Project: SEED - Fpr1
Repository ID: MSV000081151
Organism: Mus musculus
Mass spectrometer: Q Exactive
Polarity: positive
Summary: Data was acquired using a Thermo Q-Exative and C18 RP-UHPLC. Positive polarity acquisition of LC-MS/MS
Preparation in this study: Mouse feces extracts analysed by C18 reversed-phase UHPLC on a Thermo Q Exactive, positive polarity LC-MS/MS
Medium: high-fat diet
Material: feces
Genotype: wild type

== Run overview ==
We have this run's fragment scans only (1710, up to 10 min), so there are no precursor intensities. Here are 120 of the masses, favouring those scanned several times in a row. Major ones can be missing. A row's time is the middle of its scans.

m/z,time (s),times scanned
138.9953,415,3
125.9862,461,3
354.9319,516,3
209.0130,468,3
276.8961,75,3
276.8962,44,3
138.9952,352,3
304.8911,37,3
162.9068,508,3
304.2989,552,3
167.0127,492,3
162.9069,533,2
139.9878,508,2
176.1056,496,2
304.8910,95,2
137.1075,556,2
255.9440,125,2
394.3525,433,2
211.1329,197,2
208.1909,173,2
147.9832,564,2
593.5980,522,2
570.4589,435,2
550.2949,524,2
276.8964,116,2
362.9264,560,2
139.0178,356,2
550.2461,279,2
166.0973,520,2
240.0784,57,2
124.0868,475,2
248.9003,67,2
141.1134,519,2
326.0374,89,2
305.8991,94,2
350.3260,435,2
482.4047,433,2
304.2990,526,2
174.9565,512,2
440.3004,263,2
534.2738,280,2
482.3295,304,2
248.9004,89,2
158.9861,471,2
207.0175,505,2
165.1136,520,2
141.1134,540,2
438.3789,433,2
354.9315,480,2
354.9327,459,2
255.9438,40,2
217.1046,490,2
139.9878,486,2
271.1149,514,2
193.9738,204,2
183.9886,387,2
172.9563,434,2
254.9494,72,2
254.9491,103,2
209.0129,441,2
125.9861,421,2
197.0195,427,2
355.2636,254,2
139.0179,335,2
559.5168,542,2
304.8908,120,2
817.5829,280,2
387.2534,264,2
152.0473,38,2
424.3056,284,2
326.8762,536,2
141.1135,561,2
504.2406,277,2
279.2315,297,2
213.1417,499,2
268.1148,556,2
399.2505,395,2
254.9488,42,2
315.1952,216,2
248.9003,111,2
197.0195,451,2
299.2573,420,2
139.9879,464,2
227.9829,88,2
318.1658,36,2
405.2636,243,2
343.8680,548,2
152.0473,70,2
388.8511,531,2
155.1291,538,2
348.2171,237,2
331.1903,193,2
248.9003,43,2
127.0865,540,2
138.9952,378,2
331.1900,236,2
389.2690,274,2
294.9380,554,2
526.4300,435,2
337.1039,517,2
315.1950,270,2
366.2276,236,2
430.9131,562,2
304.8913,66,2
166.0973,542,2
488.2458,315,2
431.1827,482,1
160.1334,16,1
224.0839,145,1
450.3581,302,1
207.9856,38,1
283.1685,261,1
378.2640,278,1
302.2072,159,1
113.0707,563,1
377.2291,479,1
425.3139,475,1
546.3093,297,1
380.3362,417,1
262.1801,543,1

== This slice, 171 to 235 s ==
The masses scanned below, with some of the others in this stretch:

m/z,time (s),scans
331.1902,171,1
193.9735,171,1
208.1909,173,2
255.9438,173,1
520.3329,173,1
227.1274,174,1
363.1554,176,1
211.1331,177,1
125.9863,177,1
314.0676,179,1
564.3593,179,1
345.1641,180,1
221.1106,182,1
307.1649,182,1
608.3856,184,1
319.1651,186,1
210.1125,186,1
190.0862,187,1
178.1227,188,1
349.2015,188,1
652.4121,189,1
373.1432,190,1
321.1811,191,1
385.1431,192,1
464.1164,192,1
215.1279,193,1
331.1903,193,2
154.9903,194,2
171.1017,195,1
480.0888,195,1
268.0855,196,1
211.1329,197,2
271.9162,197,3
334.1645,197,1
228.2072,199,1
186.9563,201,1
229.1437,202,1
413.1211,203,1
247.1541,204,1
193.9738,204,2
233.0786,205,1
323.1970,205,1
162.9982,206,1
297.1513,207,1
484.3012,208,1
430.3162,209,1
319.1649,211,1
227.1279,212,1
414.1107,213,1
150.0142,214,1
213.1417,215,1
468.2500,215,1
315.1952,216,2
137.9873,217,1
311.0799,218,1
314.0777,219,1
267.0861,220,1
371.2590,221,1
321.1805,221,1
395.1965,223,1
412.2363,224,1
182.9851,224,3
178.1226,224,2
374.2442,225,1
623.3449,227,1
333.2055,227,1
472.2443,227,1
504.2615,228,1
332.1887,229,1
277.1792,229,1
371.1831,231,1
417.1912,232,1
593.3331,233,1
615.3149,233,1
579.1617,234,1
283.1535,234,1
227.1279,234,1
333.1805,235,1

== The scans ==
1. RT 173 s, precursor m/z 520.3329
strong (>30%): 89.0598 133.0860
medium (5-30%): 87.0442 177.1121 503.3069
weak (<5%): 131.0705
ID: [M+NH4]+, C22H46O12, OCCOCCOCCOCCOCCOCCOCCOCCOCCOCCOCCO, undecaethylene glycol [level 2]

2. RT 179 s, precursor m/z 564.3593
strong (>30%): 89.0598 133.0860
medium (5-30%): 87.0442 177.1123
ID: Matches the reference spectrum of dodecaethylene glycol. Formula C24H50O13, ion [M+NH4]+, structure OCCOCCOCCOCCOCCOCCOCCOCCOCCOCCOCCOCCO.

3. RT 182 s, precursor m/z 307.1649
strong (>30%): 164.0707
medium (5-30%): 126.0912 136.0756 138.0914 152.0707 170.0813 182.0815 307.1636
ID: Composition C16H23N2O4+; not identified further. Estimated probability 0.99.

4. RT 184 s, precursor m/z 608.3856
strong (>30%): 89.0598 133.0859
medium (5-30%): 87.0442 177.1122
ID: C26H54O14, [M+NH4]+: HO-PEG13-OH or an isomer (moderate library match). O(CCO)CCOCCOCCOCCOCCOCCOCCOCCOCCOCCOCCOCCO

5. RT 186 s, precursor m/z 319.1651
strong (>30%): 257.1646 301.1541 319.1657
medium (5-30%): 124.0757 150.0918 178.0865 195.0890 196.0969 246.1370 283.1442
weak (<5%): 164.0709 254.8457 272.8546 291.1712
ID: Composition C17H23N2O4+; not identified further. Estimated probability 0.98.

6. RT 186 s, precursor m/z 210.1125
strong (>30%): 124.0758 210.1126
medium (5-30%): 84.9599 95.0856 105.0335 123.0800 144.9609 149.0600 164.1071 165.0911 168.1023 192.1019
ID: Likely formula C11H15NO3 ([M+H]+, ion C11H16NO3+). Estimated probability 0.76.

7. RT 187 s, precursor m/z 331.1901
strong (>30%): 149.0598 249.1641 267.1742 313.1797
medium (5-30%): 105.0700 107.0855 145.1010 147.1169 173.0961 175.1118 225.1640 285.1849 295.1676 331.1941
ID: Composition C20H27O4+; not identified further. Estimated probability 0.98.

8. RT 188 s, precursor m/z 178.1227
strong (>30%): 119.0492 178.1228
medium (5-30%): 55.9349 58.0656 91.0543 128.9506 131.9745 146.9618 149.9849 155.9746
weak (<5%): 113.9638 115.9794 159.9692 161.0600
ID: Composition C11H16NO+; not identified further. Estimated probability 0.99.

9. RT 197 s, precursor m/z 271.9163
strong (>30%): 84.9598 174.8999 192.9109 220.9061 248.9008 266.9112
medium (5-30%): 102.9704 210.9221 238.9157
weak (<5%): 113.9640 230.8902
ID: Reads as inorganic or metal-containing ion. Estimated probability 0.80.

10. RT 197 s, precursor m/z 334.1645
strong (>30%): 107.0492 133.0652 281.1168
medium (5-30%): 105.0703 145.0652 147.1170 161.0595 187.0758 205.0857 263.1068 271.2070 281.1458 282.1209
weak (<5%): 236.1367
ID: Likely formula C18H20O5 ([M+NH4]+, ion C18H24NO5+). Estimated probability 0.96.

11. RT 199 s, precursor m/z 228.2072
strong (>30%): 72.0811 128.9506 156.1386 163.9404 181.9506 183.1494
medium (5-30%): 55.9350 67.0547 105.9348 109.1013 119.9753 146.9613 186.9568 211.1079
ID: Best ion formula, uncertain: C12H26N3O+. This scan alone may not settle the call. Some main peaks are unassigned, so the spectrum may be mixed.

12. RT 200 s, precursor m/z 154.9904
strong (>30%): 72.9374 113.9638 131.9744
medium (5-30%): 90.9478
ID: Reads as inorganic or metal-containing ion. Estimated probability 0.80.

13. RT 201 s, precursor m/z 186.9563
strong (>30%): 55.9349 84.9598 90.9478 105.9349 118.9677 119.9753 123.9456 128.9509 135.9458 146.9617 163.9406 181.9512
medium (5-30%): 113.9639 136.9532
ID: Reads as inorganic or metal-containing ion. Estimated probability 0.80.

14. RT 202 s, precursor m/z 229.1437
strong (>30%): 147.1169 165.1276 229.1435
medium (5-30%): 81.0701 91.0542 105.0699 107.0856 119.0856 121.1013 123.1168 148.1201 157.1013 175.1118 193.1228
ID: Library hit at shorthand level: FA 12:2;O2 | C12H20O4 | [M+H]+.

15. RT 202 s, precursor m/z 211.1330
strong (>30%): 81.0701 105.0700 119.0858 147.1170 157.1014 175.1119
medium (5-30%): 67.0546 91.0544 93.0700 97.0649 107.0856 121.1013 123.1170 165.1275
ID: Comes out with scan 14, and together they fit one molecule, C12H20O4, as [M+H]+ there and [M+H-H2O]+ here. Tentatively the lipid FA 12:2;O2 (C12H20O4, [M+H-H2O]+). Estimated probability 0.50.

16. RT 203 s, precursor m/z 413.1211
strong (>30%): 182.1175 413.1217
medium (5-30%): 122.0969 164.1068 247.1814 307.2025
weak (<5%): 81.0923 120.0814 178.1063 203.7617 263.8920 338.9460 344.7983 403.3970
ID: No confident match or formula.

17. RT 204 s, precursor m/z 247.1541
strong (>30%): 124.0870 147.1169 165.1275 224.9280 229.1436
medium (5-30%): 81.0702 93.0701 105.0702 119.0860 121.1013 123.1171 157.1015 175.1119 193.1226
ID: Composition C12H23O5+; not identified further. This ion alone may not settle the call. Estimated probability 0.97.

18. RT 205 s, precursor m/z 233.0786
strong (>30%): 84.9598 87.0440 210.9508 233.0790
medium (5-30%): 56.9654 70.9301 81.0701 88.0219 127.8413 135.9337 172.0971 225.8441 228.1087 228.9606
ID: Best ion formula, uncertain: C11H14NaO4+. This scan alone may not settle the call.

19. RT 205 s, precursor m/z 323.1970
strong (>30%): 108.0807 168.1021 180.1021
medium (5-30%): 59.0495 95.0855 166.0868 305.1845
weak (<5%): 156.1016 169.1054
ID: Best ion formula, uncertain: C17H27N2O4+. Estimated probability 0.64.

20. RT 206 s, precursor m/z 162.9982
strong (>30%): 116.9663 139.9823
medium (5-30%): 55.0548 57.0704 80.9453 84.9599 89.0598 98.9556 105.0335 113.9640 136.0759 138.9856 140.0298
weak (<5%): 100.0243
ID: Reads as inorganic or metal-containing ion. Estimated probability 0.80.

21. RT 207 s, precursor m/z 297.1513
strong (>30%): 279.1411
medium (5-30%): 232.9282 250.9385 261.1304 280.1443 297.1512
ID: Ranked ion formulas (unconfirmed): C16H25O3S+ 0.63. If right, neutral C16H24O3S, [M+H]+. Losses from the precursor: H2O to 279.1411, 2 H2O to 261.1304.

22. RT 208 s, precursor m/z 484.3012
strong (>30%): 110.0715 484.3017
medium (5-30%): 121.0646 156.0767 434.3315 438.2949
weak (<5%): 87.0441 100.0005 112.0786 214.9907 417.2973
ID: Likely formula C24H41N3O7 ([M+H]+, ion C24H42N3O7+). Estimated probability 0.79. Class: Carboxylic acids and derivatives.
Structure candidates for C24H41N3O7 [M+H]+, most likely first:
CC(CCCCCCCCCC(=O)NC(Cc1cnc[nH]1)C(=O)O)OC1OC(C)C(O)CC1O (in silico) 11%
something else 89%

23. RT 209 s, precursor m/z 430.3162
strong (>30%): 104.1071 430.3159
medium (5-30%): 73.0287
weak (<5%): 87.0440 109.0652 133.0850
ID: Ranked ion formulas (unconfirmed): C23H44NO6+ 0.81.

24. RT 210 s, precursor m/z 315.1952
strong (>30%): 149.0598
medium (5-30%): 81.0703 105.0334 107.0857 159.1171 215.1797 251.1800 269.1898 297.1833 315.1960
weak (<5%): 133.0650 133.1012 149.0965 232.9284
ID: Composition C20H27O3+; not identified further. Estimated probability 0.98.

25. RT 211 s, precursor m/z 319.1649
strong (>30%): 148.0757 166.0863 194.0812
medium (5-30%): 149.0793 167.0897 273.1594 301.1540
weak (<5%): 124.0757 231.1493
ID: Likely formula C17H22N2O4 ([M+H]+, ion C17H23N2O4+). Estimated probability 0.96.

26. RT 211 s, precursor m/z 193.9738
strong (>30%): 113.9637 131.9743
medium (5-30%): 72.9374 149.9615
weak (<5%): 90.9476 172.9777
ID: Reads as inorganic or metal-containing ion. Estimated probability 0.80.

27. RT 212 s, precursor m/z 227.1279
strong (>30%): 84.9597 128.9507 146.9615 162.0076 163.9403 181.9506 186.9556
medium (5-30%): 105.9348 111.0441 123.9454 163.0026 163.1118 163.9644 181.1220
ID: Composition C12H19O4+; not identified further. This scan alone may not settle the call. Some main peaks are unassigned, so the spectrum may be mixed.

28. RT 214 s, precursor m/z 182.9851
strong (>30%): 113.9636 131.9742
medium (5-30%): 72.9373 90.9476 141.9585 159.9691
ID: Reads as inorganic or metal-containing ion. Estimated probability 0.80.

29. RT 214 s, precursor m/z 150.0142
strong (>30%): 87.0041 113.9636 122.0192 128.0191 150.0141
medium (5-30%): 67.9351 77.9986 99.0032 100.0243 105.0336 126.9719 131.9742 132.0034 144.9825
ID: Losses from the precursor: H2O to 132.0034, CO to 122.0192.

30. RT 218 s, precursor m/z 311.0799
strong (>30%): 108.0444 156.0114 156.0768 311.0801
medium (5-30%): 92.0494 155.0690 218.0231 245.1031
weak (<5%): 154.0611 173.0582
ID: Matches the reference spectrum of Sulfadimethoxine. Formula C12H14N4O4S, ion [M+H]+, structure c1(OC)cc(NS(=O)(=O)c2ccc(N)cc2)nc(OC)n1. Ambiguous: Sulfadoxine (COc1ncnc(NS(=O)(=O)c2ccc(N)cc2)c1OC) fits too.

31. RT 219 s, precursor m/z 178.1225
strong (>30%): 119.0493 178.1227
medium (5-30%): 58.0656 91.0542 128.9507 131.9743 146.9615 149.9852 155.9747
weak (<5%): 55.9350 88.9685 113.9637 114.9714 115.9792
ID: Composition C11H16NO+; not identified further. Estimated probability 0.99.

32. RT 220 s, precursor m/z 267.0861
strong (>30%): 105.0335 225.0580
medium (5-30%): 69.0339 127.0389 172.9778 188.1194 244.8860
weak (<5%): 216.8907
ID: Losses from the precursor: C6H10O5 to 105.0335.

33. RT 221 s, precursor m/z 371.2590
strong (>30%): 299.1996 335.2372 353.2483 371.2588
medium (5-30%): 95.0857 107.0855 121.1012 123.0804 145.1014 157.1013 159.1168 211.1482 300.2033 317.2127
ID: Composition C24H35O3+; not identified further. Estimated probability 1.00. Class: Steroids and steroid derivatives.

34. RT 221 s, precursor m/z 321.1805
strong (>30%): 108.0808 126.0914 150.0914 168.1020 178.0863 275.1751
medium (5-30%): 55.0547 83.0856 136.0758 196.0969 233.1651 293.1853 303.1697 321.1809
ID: Likely formula C17H24N2O4 ([M+H]+, ion C17H25N2O4+). Estimated probability 0.92.

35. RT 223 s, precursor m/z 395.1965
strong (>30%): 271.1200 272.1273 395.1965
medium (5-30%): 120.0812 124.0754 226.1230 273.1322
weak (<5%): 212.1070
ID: Best ion formula, uncertain: C23H27N2O4+. Estimated probability 0.81.

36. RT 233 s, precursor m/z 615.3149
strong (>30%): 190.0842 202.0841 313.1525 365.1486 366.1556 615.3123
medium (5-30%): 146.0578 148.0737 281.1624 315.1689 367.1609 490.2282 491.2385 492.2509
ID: Likely formula C33H44N4O6 ([M+Na]+, ion C33H44N4NaO6+). Estimated probability 0.96. Class: Tetrapyrroles and derivatives.
Structure candidates for C33H44N4O6 [M+Na]+, most likely first:
Urobilinogen, CCC1=C(C)C(Cc2[nH]c(Cc3[nH]c(CC4NC(=O)C(C)=C4CC)c(C)c3CCC(=O)O)c(CCC(=O)O)c2C)NC1=O 60%
CCC1=C(C)C(Cc2[nH]c(Cc3[nH]c(CC4NC(=O)C(CC)=C4C)c(C)c3CCC(=O)O)c(CCC(=O)O)c2C)NC1=O 8%
something else 32%

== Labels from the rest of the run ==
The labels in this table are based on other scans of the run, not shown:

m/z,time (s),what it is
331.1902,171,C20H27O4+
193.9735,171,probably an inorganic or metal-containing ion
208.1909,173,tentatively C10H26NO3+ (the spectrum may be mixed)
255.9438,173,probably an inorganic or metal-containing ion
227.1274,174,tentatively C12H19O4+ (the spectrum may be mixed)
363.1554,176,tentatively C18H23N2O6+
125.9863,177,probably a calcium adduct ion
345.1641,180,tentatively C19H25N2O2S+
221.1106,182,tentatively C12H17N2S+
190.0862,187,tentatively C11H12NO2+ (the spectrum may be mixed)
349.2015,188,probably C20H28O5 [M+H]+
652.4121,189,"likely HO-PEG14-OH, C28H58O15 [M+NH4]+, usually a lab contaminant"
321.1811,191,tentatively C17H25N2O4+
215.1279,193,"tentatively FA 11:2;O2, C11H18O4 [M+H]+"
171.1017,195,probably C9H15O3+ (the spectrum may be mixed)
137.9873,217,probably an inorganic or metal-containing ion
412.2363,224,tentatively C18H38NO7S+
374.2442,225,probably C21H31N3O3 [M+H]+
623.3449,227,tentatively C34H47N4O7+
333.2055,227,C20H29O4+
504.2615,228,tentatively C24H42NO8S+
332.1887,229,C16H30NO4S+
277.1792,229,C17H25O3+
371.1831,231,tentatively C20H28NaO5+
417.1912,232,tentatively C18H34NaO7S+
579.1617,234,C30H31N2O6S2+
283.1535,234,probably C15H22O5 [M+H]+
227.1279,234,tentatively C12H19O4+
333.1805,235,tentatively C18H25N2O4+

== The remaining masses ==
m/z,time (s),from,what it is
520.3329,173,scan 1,"putatively undecaethylene glycol, C22H46O12 [M+NH4]+, usually a lab contaminant"
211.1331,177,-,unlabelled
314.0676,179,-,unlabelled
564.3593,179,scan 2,"putatively dodecaethylene glycol, C24H50O13 [M+NH4]+, usually a lab contaminant"
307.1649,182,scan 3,C16H23N2O4+
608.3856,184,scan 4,"tentatively HO-PEG13-OH or an isomer, C26H54O14 [M+NH4]+, usually a lab contaminant"
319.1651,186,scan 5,C17H23N2O4+
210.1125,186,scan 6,probably C11H15NO3 [M+H]+
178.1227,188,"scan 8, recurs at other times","C11H16NO+ (perhaps background, or a peak's tail)"
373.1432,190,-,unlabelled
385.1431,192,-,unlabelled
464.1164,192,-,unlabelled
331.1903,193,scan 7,C20H27O4+
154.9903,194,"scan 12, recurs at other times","probably an inorganic or metal-containing ion (perhaps background, or a peak's tail)"
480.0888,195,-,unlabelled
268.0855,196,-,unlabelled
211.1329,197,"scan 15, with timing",probably [M+H-H2O]+ of the molecule that gives 229.1437 (putatively FA 12:2;O2)
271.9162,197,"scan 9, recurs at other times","probably an inorganic or metal-containing ion (perhaps background, or a peak's tail)"
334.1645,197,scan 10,probably C18H20O5 [M+NH4]+
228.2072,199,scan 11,tentatively C12H26N3O+ (the spectrum may be mixed)
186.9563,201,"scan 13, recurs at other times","probably an inorganic or metal-containing ion (perhaps background, or a peak's tail)"
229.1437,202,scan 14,"putatively FA 12:2;O2, C12H20O4 [M+H]+"
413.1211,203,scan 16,unlabelled
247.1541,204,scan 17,probably C12H23O5+
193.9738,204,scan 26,probably an inorganic or metal-containing ion
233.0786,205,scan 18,tentatively C11H14NaO4+
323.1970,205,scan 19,tentatively C17H27N2O4+
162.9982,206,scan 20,probably an inorganic or metal-containing ion
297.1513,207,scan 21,unlabelled
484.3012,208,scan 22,probably C24H41N3O7 [M+H]+
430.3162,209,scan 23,unlabelled
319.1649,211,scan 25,probably C17H22N2O4 [M+H]+
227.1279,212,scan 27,probably C12H19O4+ (the spectrum may be mixed)
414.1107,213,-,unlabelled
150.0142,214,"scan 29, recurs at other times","unlabelled (perhaps background, or a peak's tail)"
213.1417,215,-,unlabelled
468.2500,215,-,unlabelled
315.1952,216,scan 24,C20H27O3+
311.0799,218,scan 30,"putatively Sulfadimethoxine or an isomer, C12H14N4O4S [M+H]+, often an added standard"
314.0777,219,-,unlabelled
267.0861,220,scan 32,unlabelled
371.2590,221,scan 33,C24H35O3+
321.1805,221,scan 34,probably C17H24N2O4 [M+H]+
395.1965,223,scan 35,tentatively C23H27N2O4+
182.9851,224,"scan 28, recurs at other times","probably an inorganic or metal-containing ion (perhaps background, or a peak's tail)"
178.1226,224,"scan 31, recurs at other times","C11H16NO+ (perhaps background, or a peak's tail)"
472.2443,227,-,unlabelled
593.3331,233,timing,probably [M+H]+ of the molecule that gives 615.3149 (C33H44N4O6)
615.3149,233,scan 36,probably C33H44N4O6 [M+Na]+

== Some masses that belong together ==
- At 202 s, 2 masses probably come from one molecule, putatively FA 12:2;O2 (C12H20O4): 229.1437 [M+H]+ and 211.1329 [M+H-H2O]+.
- At 233 s, 2 masses probably come from one molecule, C33H44N4O6: 615.3149 [M+Na]+ and 593.3331 [M+H]+.